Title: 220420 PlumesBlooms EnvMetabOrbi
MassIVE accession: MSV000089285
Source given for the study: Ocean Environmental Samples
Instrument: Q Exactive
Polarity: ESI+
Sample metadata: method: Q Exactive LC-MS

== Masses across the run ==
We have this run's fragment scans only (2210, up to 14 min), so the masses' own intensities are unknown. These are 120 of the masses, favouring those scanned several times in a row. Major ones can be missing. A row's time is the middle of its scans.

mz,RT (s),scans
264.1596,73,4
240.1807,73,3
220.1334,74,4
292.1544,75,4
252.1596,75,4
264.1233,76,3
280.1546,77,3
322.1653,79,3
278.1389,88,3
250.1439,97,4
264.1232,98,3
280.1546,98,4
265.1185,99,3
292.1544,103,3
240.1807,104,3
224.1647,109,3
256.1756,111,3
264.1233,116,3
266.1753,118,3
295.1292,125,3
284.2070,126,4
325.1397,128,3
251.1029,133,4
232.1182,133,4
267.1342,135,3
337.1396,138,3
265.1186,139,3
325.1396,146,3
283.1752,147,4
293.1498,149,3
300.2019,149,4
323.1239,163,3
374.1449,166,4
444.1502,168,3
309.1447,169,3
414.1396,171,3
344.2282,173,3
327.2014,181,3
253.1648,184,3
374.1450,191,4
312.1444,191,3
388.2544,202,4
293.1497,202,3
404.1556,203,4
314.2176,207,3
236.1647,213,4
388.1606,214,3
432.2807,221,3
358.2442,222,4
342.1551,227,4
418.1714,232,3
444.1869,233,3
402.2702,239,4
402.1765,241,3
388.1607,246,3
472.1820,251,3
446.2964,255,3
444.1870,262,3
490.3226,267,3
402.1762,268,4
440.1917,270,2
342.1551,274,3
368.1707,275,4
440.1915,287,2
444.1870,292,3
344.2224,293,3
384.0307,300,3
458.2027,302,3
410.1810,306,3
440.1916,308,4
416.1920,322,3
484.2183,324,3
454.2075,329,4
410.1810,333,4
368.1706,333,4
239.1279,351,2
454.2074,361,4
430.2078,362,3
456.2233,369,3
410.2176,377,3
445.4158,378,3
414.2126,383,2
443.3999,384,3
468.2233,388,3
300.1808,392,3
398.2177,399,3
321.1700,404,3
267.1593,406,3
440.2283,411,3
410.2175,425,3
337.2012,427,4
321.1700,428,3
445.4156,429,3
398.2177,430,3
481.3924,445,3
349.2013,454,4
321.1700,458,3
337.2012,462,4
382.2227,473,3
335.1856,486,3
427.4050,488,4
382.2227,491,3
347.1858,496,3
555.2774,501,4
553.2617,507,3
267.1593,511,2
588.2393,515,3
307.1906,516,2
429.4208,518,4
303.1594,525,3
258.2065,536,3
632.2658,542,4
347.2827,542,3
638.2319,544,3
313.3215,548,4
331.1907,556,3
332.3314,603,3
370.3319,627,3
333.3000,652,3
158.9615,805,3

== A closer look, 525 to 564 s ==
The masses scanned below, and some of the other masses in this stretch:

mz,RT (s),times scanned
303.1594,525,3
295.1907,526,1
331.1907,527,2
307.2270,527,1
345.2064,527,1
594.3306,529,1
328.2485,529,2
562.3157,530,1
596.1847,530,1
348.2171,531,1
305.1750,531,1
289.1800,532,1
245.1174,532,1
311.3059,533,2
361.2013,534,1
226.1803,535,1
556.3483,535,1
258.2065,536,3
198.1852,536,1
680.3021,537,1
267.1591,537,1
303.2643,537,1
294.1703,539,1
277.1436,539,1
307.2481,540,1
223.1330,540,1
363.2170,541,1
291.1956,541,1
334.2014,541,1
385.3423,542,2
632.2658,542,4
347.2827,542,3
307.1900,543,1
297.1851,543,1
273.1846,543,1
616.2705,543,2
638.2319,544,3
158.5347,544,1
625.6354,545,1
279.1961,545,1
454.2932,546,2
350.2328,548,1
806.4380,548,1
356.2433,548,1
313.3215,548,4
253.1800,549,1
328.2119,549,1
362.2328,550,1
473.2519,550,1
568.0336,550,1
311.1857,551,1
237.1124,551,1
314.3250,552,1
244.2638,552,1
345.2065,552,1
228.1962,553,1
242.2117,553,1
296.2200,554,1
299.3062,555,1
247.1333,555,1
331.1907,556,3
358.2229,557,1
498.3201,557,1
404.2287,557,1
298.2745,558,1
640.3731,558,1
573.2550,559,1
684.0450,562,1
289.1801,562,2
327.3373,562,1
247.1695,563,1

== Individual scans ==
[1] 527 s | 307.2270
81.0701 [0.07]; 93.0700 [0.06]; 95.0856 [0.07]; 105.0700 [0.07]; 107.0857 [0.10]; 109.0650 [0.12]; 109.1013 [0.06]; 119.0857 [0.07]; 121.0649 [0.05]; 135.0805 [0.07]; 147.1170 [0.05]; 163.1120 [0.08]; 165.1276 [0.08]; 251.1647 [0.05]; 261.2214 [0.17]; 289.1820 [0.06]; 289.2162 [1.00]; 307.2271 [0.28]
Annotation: Ion formula C19H31O3+; adduct and structure open.
Ranked candidates for C19H30O3 [M+H]+: 9-(3-methyl-5-pentylfuran-2-yl)non-8-enoic acid, CCCCCc1cc(C)c(C=CCCCCCCC(=O)O)o1 (17%) | none of these (83%)
Fragment ions: 307.2271: C19H31O3+ (precursor) | 289.2162: C19H29O2+ loss of H2O | 261.2214: C18H29O+ loss of CH2O2 | 251.1647: C15H23O3+ loss of C4H8 | 165.1276: C11H17O+ | 163.1120: C11H15O+ | 147.1170: C11H15+ | 135.0805: C9H11O+ | 121.0649: C8H9O+ | 119.0857: C9H11+ | 109.1013: C8H13+ | 109.0650: C7H9O+ | 107.0857: C8H11+ | 105.0700: C8H9+ | 95.0856: C7H11+ | 93.0700: C7H9+ | 81.0701: C6H9+

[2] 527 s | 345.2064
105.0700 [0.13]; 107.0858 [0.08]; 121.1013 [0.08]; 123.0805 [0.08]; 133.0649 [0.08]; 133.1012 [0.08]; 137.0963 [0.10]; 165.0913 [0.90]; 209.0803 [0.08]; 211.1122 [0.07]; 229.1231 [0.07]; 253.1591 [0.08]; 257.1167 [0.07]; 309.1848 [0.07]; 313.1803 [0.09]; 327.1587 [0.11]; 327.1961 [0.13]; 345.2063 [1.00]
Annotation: Ion formula C21H29O4+; adduct and structure open.
Fragment ions: 345.2063: C21H29O4+ (precursor) | 327.1961: C21H27O3+ loss of H2O | 313.1803: C20H25O3+ loss of CH4O | 309.1848: C21H25O2+ loss of 2 H2O | 257.1167: C16H17O3+ loss of C5H12O | 253.1591: C18H21O+ loss of C3H8O3 | 229.1231: C15H17O2+ | 211.1122: C15H15O+ | 209.0803: C11H13O4+ | 165.0913: C10H13O2+ | 137.0963: C9H13O+ | 133.1012: C10H13+ | 133.0649: C9H9O+ | 123.0805: C8H11O+ | 121.1013: C9H13+ | 107.0858: C8H11+ | 105.0700: C8H9+

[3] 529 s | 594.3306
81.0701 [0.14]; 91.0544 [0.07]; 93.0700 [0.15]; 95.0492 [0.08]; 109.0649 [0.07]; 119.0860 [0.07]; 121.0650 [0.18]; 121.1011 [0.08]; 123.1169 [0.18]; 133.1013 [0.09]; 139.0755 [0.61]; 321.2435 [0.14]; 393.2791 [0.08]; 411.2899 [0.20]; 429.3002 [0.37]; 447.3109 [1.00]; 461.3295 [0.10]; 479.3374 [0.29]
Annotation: Tentative formulas, best first: C30H49N3O7P+ 0.27. Fragments with one fitting formula: 139.0755 C8H11O2+, 133.1013 C10H13+, 123.1169 C9H15+, 121.1011 C9H13+, 121.0650 C8H9O+, 119.0860 C9H11+, 109.0649 C7H9O+, 95.0492 C6H7O+, 93.0700 C7H9+, 91.0544 C7H7+, 81.0701 C6H9+.

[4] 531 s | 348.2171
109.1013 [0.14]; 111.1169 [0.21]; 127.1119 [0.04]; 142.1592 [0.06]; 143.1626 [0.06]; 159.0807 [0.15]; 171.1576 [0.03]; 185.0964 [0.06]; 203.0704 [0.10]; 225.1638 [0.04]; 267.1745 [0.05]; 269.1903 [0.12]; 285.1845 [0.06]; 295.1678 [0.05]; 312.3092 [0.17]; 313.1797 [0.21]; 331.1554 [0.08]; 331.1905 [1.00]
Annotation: Ion formula C20H30NO4+; adduct and structure open.
Fragment ions: 331.1905: C20H27O4+ loss of NH3 | 313.1797: C20H25O3+ loss of H2O + NH3 | 285.1845: C19H25O2+ loss of CH5NO2 | 269.1903: C19H25O+ loss of CH5NO3 | 267.1745: C19H23O+ | 225.1638: C17H21+ | 203.0704: C12H11O3+ | 185.0964: C13H13O+ | 159.0807: C11H11O+ | 111.1169: C8H15+ | 109.1013: C8H13+

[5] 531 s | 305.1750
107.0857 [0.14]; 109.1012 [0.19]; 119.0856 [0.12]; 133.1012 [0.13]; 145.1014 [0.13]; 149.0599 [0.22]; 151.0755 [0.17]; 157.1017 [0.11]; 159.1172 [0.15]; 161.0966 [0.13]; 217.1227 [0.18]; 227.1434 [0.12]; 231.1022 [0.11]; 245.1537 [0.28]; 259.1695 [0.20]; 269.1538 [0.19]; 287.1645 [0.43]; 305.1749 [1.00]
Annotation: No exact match. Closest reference: parthenolide, C=C1C(=O)OC2C1CCC(C)=CCCC1(C)OC21 ([M+H]+ 249.1485), shifted by +56.0262 (+C3H4O). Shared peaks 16, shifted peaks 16. Likely C18H24O4, observed as [M+H]+. The formula is firmer than the structure.
Fragment ions: 305.1749: C18H25O4+ (precursor) | 287.1645: C18H23O3+ loss of H2O | 269.1538: C18H21O2+ loss of 2 H2O | 259.1695: C17H23O2+ loss of CH2O2 | 245.1537: C16H21O2+ loss of C2H4O2 | 231.1022: C14H15O3+ loss of C4H10O | 227.1434: C16H19O+ loss of C2H6O3 | 217.1227: C14H17O2+ loss of C4H8O2 | 161.0966: C11H13O+ | 159.1172: C12H15+ | 157.1017: C12H13+ | 151.0755: C9H11O2+ | 145.1014: C11H13+ | 133.1012: C10H13+ | 119.0856: C9H11+ | 109.1012: C8H13+ | 107.0857: C8H11+

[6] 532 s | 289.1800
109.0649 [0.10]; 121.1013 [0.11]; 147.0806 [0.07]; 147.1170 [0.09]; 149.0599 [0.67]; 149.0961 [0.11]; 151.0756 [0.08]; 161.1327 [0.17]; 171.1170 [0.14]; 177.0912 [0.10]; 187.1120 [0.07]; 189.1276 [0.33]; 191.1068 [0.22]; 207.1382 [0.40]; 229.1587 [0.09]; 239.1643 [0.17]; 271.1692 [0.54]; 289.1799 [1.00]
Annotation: Ion formula C18H25O3+; adduct and structure open.
Fragment ions: 289.1799: C18H25O3+ (precursor) | 271.1692: C18H23O2+ loss of H2O | 239.1643: C14H23O3+ loss of C4H2 | 229.1587: C16H21O+ loss of C2H4O2 | 207.1382: C13H19O2+ loss of C5H6O | 191.1068: C12H15O2+ loss of C6H10O | 189.1276: C13H17O+ | 187.1120: C13H15O+ | 177.0912: C11H13O2+ | 171.1170: C13H15+ | 161.1327: C12H17+ | 151.0756: C9H11O2+ | 149.0961: C10H13O+ | 149.0599: C9H9O2+ | 147.1170: C11H15+ | 147.0806: C10H11O+ | 121.1013: C9H13+ | 109.0649: C7H9O+

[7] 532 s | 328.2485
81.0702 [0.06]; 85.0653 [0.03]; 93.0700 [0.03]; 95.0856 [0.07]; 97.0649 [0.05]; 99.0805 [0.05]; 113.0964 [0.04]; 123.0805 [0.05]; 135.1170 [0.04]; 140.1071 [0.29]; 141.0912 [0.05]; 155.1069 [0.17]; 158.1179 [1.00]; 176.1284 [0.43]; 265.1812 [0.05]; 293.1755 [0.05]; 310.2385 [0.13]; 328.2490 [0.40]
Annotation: C18H33NO4, [M+H]+: CC(C)CC1NC(=O)CCCCCCCC(C)OC(=O)CC1O or an isomer (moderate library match).
Fragment ions: 328.2490: C18H34NO4+ (precursor) | 310.2385: C18H32NO3+ loss of H2O | 176.1284: C8H18NO3+ | 158.1179: C8H16NO2+ | 140.1071: C8H14NO+ | 135.1170: C10H15+ | 123.0805: C8H11O+

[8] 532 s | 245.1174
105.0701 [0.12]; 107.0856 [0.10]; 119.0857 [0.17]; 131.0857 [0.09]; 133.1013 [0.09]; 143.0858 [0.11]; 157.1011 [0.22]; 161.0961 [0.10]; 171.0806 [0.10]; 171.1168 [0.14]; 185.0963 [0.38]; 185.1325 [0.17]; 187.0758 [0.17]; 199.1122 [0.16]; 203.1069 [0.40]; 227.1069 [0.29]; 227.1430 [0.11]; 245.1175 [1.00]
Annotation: Ion formula C15H17O3+; adduct and structure open.
Fragment ions: 245.1175: C15H17O3+ (precursor) | 227.1069: C15H15O2+ loss of H2O | 203.1069: C13H15O2+ loss of C2H2O | 199.1122: C14H15O+ loss of CH2O2 | 187.0758: C12H11O2+ loss of C3H6O | 185.0963: C13H13O+ loss of C2H4O2 | 171.1168: C13H15+ loss of C2H2O3 | 171.0806: C12H11O+ loss of C3H6O2 | 161.0961: C11H13O+ loss of C4H4O2 | 157.1011: C12H13+ loss of C3H4O3 | 143.0858: C11H11+ | 133.1013: C10H13+ | 131.0857: C10H11+ | 119.0857: C9H11+ | 107.0856: C8H11+ | 105.0701: C8H9+

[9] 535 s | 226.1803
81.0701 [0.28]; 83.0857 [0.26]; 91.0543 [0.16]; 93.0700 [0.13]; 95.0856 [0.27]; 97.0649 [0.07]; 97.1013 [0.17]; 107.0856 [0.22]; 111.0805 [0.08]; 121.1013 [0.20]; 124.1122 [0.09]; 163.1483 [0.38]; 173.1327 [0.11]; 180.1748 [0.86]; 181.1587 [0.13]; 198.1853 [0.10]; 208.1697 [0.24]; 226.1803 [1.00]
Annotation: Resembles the [M+H-H2O]+ spectrum of Brassylic acid (O=C(O)CCCCCCCCCCCC(=O)O, m/z 227.1642); the precursor differs by +HN -O. 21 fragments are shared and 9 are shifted. That gives C13H24NO2+. Reads as O replaced by NH (such as acid to amide). The scaffold is a hypothesis.
Fragment ions: 226.1803: C13H24NO2+ (precursor) | 208.1697: C13H22NO+ loss of H2O | 181.1587: C12H21O+ loss of CH3NO | 180.1748: C12H22N+ loss of CH2O2 | 173.1327: C13H17+ loss of 2 H2O + NH3 | 163.1483: C12H19+ loss of CH5NO2 | 124.1122: C8H14N+ | 121.1013: C9H13+ | 111.0805: C7H11O+ | 107.0856: C8H11+ | 97.1013: C7H13+ | 97.0649: C6H9O+ | 95.0856: C7H11+ | 93.0700: C7H9+ | 91.0543: C7H7+ | 83.0857: C6H11+ | 81.0701: C6H9+

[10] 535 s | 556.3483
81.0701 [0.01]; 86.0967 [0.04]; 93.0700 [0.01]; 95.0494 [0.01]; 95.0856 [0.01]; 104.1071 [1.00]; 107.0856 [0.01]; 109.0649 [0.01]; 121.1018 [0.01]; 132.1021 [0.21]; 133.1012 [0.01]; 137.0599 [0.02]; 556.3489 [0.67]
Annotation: Tentative formulas, best first: C29H50NO9+ 0.87. Under C29H50NO9+: assigned ions: 132.1021 C6H14NO2+, 104.1071 C5H14NO+, 86.0967 C5H12N+.

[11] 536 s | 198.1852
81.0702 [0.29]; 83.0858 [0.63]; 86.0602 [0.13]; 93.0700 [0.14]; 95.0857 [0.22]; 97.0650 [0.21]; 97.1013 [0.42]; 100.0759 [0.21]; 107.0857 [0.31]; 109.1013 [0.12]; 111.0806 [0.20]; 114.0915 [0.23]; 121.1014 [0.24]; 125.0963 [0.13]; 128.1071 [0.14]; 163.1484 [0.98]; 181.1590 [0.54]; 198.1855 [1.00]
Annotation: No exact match. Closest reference: 3-hydroxylauric acid, CCCCCCCCCC(O)CC(=O)O ([M+H-H2O]+ 199.1693), shifted by -0.9840 (+HN -O). 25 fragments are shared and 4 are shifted. Ion formula C12H24NO+. Probably O replaced by NH (such as acid to amide); the site is not known.
Fragment ions: 198.1855: C12H24NO+ (precursor) | 181.1590: C12H21O+ loss of NH3 | 163.1484: C12H19+ loss of H2O + NH3 | 128.1071: C7H14NO+ loss of C5H10 | 125.0963: C8H13O+ loss of C4H11N | 121.1014: C9H13+ | 114.0915: C6H12NO+ loss of C6H12 | 111.0806: C7H11O+ loss of C5H13N | 109.1013: C8H13+ loss of C4H11NO | 107.0857: C8H11+ | 100.0759: C5H10NO+ loss of C7H14 | 97.1013: C7H13+ | 97.0650: C6H9O+ | 95.0857: C7H11+ | 93.0700: C7H9+ | 86.0602: C4H8NO+ | 83.0858: C6H11+ | 81.0702: C6H9+

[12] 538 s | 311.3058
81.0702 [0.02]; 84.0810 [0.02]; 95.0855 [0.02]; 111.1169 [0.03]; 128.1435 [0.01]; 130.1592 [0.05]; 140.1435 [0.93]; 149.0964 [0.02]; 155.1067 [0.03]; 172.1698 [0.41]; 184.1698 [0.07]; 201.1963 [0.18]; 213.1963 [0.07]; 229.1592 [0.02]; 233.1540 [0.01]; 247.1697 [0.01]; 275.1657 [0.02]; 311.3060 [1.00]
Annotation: Ion C19H39N2O+, likely [M+H]+ of C19H38N2O; structure open.
Fragment ions: 311.3060: C19H39N2O+ (precursor) | 213.1963: C12H25N2O+ loss of C7H14 | 201.1963: C11H25N2O+ | 184.1698: C11H22NO+ | 172.1698: C10H22NO+ | 140.1435: C9H18N+ | 130.1592: C8H20N+

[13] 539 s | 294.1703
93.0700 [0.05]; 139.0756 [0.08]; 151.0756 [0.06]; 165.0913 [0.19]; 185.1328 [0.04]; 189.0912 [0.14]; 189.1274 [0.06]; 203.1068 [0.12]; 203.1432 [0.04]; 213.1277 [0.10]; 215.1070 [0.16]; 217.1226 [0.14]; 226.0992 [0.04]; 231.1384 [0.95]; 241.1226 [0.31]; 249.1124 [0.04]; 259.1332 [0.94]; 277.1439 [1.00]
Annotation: Ion C16H24NO4+, likely [M+NH4]+ of C16H20O4; structure open.
Ranked candidates for C16H20O4 [M+NH4]+: CC1=C(C)C(=O)C(CCC2(C)CCC(=O)O2)=C(C)C1=O (24%) | CC(=CCC1=C(C)C(=O)C(C)=C(C)C1=O)CCC(=O)O (16%) | none of these (60%)
Fragment ions: 277.1439: C16H21O4+ loss of NH3 | 259.1332: C16H19O3+ loss of H2O + NH3 | 249.1124: C14H17O4+ loss of C2H7N | 241.1226: C16H17O2+ loss of 2 H2O + NH3 | 231.1384: C15H19O2+ loss of CH5NO2 | 217.1226: C14H17O2+ loss of C2H7NO2 | 215.1070: C14H15O2+ | 213.1277: C15H17O+ | 203.1432: C14H19O+ loss of C2H5NO3 | 203.1068: C13H15O2+ loss of C3H9NO2 | 189.1274: C13H17O+ | 189.0912: C12H13O2+ | 165.0913: C10H13O2+ | 151.0756: C9H11O2+ | 139.0756: C8H11O2+ | 93.0700: C7H9+

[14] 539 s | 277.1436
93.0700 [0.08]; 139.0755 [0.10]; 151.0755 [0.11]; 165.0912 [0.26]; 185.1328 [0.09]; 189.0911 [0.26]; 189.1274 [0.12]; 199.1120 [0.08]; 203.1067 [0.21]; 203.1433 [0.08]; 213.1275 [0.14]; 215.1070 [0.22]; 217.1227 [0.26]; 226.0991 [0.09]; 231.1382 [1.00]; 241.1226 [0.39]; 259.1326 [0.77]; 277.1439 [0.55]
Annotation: Level 3: related to the [M+H-H2O]+ ion of artemisinin, CC1CCC2C(C)C(=O)OC3OC4(C)CCC1C32OO4, with +C (+12.0000 Da). 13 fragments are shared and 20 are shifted. That gives C16H21O4+. Treat the relationship as a lead only.
Fragment ions: 277.1439: C16H21O4+ (precursor) | 259.1326: C16H19O3+ loss of H2O | 241.1226: C16H17O2+ loss of 2 H2O | 231.1382: C15H19O2+ loss of CH2O2 | 217.1227: C14H17O2+ loss of C2H4O2 | 213.1275: C15H17O+ loss of CH2O2 + H2O | 203.1433: C14H19O+ loss of C2H2O3 | 203.1067: C13H15O2+ loss of C3H6O2 | 199.1120: C14H15O+ loss of C2H6O3 | 189.1274: C13H17O+ loss of C3H4O3 | 189.0911: C12H13O2+ loss of C4H8O2 | 185.1328: C14H17+ loss of C2H4O4 | 165.0912: C10H13O2+ | 151.0755: C9H11O2+ | 93.0700: C7H9+

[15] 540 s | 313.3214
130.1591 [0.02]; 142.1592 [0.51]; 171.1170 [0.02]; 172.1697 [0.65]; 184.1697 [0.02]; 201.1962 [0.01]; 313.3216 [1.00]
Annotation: Ion C19H41N2O+, likely [M+H]+ of C19H40N2O; structure open. Class: Carboxylic acids and derivatives.
Ranked candidates for C19H40N2O [M+H]+: CCCCCCCCNCCC(=O)NCCCCCCCC (in silico) (10%) | none of these (90%)
Fragment ions: 313.3216: C19H41N2O+ (precursor) | 172.1697: C10H22NO+ | 142.1592: C9H20N+

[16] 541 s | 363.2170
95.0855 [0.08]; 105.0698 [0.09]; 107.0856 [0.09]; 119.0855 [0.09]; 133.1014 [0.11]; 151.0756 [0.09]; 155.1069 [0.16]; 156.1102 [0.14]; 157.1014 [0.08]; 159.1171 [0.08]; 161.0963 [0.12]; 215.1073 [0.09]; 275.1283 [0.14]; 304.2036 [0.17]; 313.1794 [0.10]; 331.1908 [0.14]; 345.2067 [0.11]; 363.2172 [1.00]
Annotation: Ion C21H31O5+, likely [M+H]+ of C21H30O5; structure open.
Fragment ions: 363.2172: C21H31O5+ (precursor) | 345.2067: C21H29O4+ loss of H2O | 331.1908: C20H27O4+ loss of CH4O | 313.1794: C20H25O3+ | 304.2036: C19H28O3+• | 275.1283: C16H19O4+ loss of C5H12O | 215.1073: C14H15O2+ | 161.0963: C11H13O+ | 159.1171: C12H15+ | 157.1014: C12H13+ | 155.1069: C9H15O2+ | 151.0756: C9H11O2+ | 133.1014: C10H13+ | 119.0855: C9H11+ | 107.0856: C8H11+ | 105.0698: C8H9+ | 95.0855: C7H11+

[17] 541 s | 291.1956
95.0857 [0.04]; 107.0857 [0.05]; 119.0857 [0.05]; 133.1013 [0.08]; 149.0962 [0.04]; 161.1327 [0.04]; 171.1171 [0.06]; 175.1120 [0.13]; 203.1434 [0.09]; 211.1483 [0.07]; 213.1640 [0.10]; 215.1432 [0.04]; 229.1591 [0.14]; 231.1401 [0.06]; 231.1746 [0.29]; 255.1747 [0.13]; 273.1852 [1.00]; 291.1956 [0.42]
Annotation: Ion C18H27O3+, likely [M+H]+ of C18H26O3; structure open.
Fragment ions: 291.1956: C18H27O3+ (precursor) | 273.1852: C18H25O2+ loss of H2O | 255.1747: C18H23O+ loss of 2 H2O | 231.1746: C16H23O+ loss of C2H4O2 | 229.1591: C16H21O+ loss of C2H6O2 | 215.1432: C15H19O+ loss of C3H8O2 | 213.1640: C16H21+ loss of C2H6O3 | 211.1483: C16H19+ | 203.1434: C14H19O+ loss of C4H8O2 | 175.1120: C12H15O+ | 171.1171: C13H15+ | 161.1327: C12H17+ | 133.1013: C10H13+ | 119.0857: C9H11+ | 107.0857: C8H11+ | 95.0857: C7H11+

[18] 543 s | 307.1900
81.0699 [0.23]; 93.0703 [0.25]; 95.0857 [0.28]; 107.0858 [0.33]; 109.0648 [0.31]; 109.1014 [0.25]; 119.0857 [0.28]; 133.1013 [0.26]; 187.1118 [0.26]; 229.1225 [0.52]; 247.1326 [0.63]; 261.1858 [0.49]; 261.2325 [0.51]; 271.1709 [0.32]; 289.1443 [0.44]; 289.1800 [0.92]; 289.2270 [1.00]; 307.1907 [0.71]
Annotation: Ion formula C18H27O4+; adduct and structure open.
Fragment ions: 307.1907: C18H27O4+ (precursor) | 289.1800: C18H25O3+ loss of H2O | 261.1858: C17H25O2+ loss of CH2O2 | 247.1326: C15H19O3+ loss of C3H8O | 229.1225: C15H17O2+ | 187.1118: C13H15O+ | 133.1013: C10H13+ | 119.0857: C9H11+ | 109.1014: C8H13+ | 109.0648: C7H9O+ | 107.0858: C8H11+ | 95.0857: C7H11+ | 93.0703: C7H9+ | 81.0699: C6H9+

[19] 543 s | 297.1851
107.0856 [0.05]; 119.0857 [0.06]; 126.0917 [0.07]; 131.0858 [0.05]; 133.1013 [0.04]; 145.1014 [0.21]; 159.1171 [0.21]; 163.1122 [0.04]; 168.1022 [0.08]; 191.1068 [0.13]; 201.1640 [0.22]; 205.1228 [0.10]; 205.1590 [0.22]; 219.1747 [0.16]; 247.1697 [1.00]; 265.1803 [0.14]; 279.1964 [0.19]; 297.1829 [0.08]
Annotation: Ion formula C20H25O2+; adduct and structure open.
Fragment ions: 297.1829: C20H25O2+ (precursor) | 247.1697: C16H23O2+ loss of C4H2 | 205.1590: C14H21O+ loss of C6H4O | 205.1228: C13H17O2+ loss of C7H8 | 201.1640: C15H21+ loss of C5H4O2 | 191.1068: C12H15O2+ | 163.1122: C11H15O+ | 159.1171: C12H15+ | 145.1014: C11H13+ | 131.0858: C10H11+ | 119.0857: C9H11+ | 107.0856: C8H11+

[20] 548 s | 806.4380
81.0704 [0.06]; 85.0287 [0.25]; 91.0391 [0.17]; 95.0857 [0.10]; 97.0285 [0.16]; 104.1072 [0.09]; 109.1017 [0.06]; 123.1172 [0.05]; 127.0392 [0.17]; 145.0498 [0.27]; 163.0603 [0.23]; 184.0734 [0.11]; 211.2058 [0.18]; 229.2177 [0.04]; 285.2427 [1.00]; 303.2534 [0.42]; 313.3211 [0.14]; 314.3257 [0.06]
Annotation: Ion C35H68NO19+, likely [M+NH4]+ of C35H64O19; structure open.
Fragment ions: 303.2534: C17H35O4+ | 285.2427: C17H33O3+ | 211.2058: C14H27O+ | 163.0603: C6H11O5+ | 145.0498: C6H9O4+ | 127.0392: C6H7O3+ | 123.1172: C9H15+ | 109.1017: C8H13+ | 97.0285: C5H5O2+ | 95.0857: C7H11+ | 91.0391: C3H7O3+ | 85.0287: C4H5O2+ | 81.0704: C6H9+

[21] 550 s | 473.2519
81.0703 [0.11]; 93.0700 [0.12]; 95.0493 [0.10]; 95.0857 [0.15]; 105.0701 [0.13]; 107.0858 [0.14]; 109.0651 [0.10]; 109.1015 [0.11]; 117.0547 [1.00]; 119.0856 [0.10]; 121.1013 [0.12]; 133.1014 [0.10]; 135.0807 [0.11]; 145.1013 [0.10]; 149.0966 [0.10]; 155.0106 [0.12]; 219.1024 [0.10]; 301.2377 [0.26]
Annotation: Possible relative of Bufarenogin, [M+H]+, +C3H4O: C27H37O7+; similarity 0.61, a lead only. Tentative formulas, best first: C25H38NaO7+ 0.12. Fragments with one fitting formula: 149.0966 C10H13O+, 145.1013 C11H13+, 135.0807 C9H11O+, 133.1014 C10H13+, 121.1013 C9H13+, 119.0856 C9H11+, 117.0547 C5H9O3+, 109.1015 C8H13+, 109.0651 C7H9O+, 107.0858 C8H11+, 105.0701 C8H9+, 95.0857 C7H11+, 95.0493 C6H7O+, 93.0700 C7H9+, 81.0703 C6H9+.

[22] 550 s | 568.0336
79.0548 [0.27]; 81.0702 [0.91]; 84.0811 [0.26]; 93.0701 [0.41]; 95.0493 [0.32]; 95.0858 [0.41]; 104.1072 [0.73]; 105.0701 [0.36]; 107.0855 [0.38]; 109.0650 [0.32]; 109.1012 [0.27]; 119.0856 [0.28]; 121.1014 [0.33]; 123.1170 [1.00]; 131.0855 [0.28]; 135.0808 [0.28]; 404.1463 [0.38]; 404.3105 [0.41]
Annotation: Tentative formulas, best first: C23H15NNaO15+ 0.12; C18H19NO18P+ 0.09. Fragments with one fitting formula: 135.0808 C9H11O+, 131.0855 C10H11+, 123.1170 C9H15+, 121.1014 C9H13+, 119.0856 C9H11+, 109.1012 C8H13+, 109.0650 C7H9O+, 107.0855 C8H11+, 105.0701 C8H9+, 104.1072 C5H14NO+, 95.0858 C7H11+, 95.0493 C6H7O+, 93.0701 C7H9+, 84.0811 C5H10N+, 81.0702 C6H9+, 79.0548 C6H7+.

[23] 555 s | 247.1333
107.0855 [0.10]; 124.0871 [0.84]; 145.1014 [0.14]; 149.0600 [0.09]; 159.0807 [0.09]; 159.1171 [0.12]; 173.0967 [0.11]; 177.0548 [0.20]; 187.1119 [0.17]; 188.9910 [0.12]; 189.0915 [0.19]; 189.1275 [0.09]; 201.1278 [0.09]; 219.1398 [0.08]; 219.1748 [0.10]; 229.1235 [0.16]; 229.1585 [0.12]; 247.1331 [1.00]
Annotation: Ion formula C15H19O3+; adduct and structure open.
Fragment ions: 247.1331: C15H19O3+ (precursor) | 229.1235: C15H17O2+ loss of H2O | 201.1278: C14H17O+ loss of CH2O2 | 189.1275: C13H17O+ loss of C2H2O2 | 189.0915: C12H13O2+ loss of C3H6O | 187.1119: C13H15O+ loss of C2H4O2 | 177.0548: C10H9O3+ loss of C5H10 | 173.0967: C12H13O+ loss of C3H6O2 | 159.1171: C12H15+ loss of C3H4O3 | 159.0807: C11H11O+ loss of C4H8O2 | 149.0600: C9H9O2+ loss of C6H10O | 145.1014: C11H13+ | 107.0855: C8H11+

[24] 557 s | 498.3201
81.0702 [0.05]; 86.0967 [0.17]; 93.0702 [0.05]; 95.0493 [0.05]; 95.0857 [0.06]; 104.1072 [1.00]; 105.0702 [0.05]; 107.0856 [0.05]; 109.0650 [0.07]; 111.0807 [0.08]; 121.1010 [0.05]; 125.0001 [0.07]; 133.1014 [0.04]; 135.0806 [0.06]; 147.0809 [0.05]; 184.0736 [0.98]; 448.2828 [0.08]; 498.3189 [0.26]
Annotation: Ion C23H49NO8P+, likely [M+H]+ of C23H48NO8P; structure open. Class: Glycerophospholipids.
Fragment ions: 498.3189: C23H49NO8P+ (precursor) | 448.2828: C22H43NO6P+ | 184.0736: C5H15NO4P+ | 147.0809: C10H11O+ | 135.0806: C9H11O+ | 133.1014: C10H13+ | 125.0001: C2H6O4P+ | 121.1010: C9H13+ | 111.0807: C7H11O+ | 109.0650: C7H9O+ | 107.0856: C8H11+ | 105.0702: C8H9+ | 104.1072: C5H14NO+ | 95.0857: C7H11+ | 95.0493: C6H7O+ | 93.0702: C7H9+ | 86.0967: C5H12N+ | 81.0702: C6H9+

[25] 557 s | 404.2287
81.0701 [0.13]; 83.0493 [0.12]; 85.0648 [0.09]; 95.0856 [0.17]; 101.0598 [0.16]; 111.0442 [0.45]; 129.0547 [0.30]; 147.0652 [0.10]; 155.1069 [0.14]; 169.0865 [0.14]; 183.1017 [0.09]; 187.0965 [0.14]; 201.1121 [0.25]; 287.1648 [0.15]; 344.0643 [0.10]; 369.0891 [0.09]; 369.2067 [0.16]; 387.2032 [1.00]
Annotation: Ion C19H34NO8+, likely [M+NH4]+ of C19H30O8; structure open.
Fragment ions: 287.1648: C18H23O3+ | 201.1121: C10H17O4+ | 187.0965: C9H15O4+ | 183.1017: C10H15O3+ | 169.0865: C9H13O3+ | 155.1069: C9H15O2+ | 147.0652: C6H11O4+ | 129.0547: C6H9O3+ | 111.0442: C6H7O2+ | 101.0598: C5H9O2+ | 95.0856: C7H11+ | 85.0648: C5H9O+ | 83.0493: C5H7O+ | 81.0701: C6H9+

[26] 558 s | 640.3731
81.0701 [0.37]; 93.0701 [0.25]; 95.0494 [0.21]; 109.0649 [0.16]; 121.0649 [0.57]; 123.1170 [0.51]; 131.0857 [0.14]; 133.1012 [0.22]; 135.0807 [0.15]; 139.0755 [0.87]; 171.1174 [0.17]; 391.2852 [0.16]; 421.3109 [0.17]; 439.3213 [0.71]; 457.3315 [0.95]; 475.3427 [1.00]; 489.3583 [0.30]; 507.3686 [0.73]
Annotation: Tentative composition C30H58NO11S+. This ion alone may not settle the call.
Fragment ions: 475.3427: C29H47O5+ | 457.3315: C29H45O4+ | 439.3213: C29H43O3+ | 171.1174: C13H15+ | 139.0755: C8H11O2+ | 135.0807: C9H11O+ | 133.1012: C10H13+ | 131.0857: C10H11+ | 123.1170: C9H15+ | 121.0649: C8H9O+ | 109.0649: C7H9O+ | 95.0494: C6H7O+ | 93.0701: C7H9+ | 81.0701: C6H9+

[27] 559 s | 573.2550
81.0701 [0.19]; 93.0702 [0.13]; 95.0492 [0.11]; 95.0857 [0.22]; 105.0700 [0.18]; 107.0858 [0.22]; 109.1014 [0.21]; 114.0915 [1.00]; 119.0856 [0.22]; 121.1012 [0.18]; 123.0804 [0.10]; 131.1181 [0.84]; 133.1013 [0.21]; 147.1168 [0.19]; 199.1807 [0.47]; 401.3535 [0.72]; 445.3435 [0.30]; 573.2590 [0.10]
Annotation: Fragments with one fitting formula: 147.1168 C11H15+, 133.1013 C10H13+, 131.1181 C6H15N2O+, 123.0804 C8H11O+, 121.1012 C9H13+, 119.0856 C9H11+, 114.0915 C6H12NO+, 109.1014 C8H13+, 107.0858 C8H11+, 105.0700 C8H9+, 95.0857 C7H11+, 95.0492 C6H7O+, 93.0702 C7H9+, 81.0701 C6H9+.

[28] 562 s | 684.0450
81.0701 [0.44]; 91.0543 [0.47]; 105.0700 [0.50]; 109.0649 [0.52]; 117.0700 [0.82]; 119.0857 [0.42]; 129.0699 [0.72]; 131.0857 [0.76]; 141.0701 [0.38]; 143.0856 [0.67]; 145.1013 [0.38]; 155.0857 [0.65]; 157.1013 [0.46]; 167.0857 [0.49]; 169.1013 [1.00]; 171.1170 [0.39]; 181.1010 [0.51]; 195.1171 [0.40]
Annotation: Tentative formulas, best first: C27H19NNaO19+ 0.17. Fragments with one fitting formula: 171.1170 C13H15+, 169.1013 C13H13+, 157.1013 C12H13+, 155.0857 C12H11+, 145.1013 C11H13+, 143.0856 C11H11+, 141.0701 C11H9+, 131.0857 C10H11+, 129.0699 C10H9+, 119.0857 C9H11+, 117.0700 C9H9+, 109.0649 C7H9O+, 105.0700 C8H9+, 91.0543 C7H7+, 81.0701 C6H9+.

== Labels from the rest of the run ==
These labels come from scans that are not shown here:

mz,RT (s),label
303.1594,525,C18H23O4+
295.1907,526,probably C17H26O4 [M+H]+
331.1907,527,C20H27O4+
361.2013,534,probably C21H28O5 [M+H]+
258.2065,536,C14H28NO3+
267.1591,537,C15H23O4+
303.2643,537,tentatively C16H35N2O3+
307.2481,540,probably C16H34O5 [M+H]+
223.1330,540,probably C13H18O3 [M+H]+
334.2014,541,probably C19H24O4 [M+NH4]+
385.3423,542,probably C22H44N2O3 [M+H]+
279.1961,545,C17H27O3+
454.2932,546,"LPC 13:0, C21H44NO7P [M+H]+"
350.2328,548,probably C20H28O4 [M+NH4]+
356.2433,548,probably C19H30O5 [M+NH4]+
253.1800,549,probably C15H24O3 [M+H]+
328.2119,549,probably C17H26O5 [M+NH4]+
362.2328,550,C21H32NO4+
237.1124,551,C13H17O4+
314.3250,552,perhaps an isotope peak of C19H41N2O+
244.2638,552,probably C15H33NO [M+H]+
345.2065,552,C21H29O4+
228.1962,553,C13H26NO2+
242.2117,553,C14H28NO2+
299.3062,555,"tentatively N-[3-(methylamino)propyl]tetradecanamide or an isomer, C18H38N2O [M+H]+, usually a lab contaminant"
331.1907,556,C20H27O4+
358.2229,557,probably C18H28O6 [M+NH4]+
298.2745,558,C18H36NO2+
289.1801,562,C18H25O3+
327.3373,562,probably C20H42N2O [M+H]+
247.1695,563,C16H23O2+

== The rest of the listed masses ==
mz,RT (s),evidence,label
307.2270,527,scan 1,C19H31O3+
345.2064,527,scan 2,C21H29O4+
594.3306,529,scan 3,unknown
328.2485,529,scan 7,"tentatively CC(C)CC1NC(=O)CCCCCCCC(C)OC(=O)CC1O or an isomer, C18H33NO4 [M+H]+"
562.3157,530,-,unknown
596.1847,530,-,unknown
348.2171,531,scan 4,C20H30NO4+
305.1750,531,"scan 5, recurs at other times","probably C18H24O4 [M+H]+ (perhaps background, or a peak's tail)"
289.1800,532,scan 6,C18H25O3+
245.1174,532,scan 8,C15H17O3+
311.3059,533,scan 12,probably C19H38N2O [M+H]+
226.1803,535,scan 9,C13H24NO2+
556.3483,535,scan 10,unknown
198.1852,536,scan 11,C12H24NO+
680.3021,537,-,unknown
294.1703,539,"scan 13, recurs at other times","probably C16H20O4 [M+NH4]+ (perhaps background, or a peak's tail)"
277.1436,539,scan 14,C16H21O4+
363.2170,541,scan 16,probably C21H30O5 [M+H]+
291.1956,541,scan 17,probably C18H26O3 [M+H]+
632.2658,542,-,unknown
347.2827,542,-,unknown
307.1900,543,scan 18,C18H27O4+
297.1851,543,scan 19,C20H25O2+
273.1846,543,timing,probably [M+H-H2O]+ of the molecule that gives 291.1956 (C18H26O3)
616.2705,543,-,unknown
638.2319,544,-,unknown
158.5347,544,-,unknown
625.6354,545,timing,probably [2M+H]+ of the molecule that gives 313.3215 (C19H40N2O)
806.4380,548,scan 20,probably C35H64O19 [M+NH4]+
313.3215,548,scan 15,probably C19H40N2O [M+H]+
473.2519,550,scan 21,unknown
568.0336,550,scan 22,unknown
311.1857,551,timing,probably [M+H]+ of the molecule that gives 328.2119 (C17H26O5)
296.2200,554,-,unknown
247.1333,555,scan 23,C15H19O3+
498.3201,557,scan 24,probably C23H48NO8P [M+H]+
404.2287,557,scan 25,probably C19H30O8 [M+NH4]+
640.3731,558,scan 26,tentatively C30H58NO11S+
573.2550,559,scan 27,unknown
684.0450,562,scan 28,unknown

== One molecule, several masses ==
- At 541 s, 2 masses probably come from one molecule, C18H26O3: 291.1956 [M+H]+ and 273.1846 [M+H-H2O]+.
- At 548 s, 2 masses probably come from one molecule, C19H40N2O: 313.3215 [M+H]+ and 625.6354 [2M+H]+.
- At 549 s, 2 masses probably come from one molecule, C17H26O5: 328.2119 [M+NH4]+ and 311.1857 [M+H]+.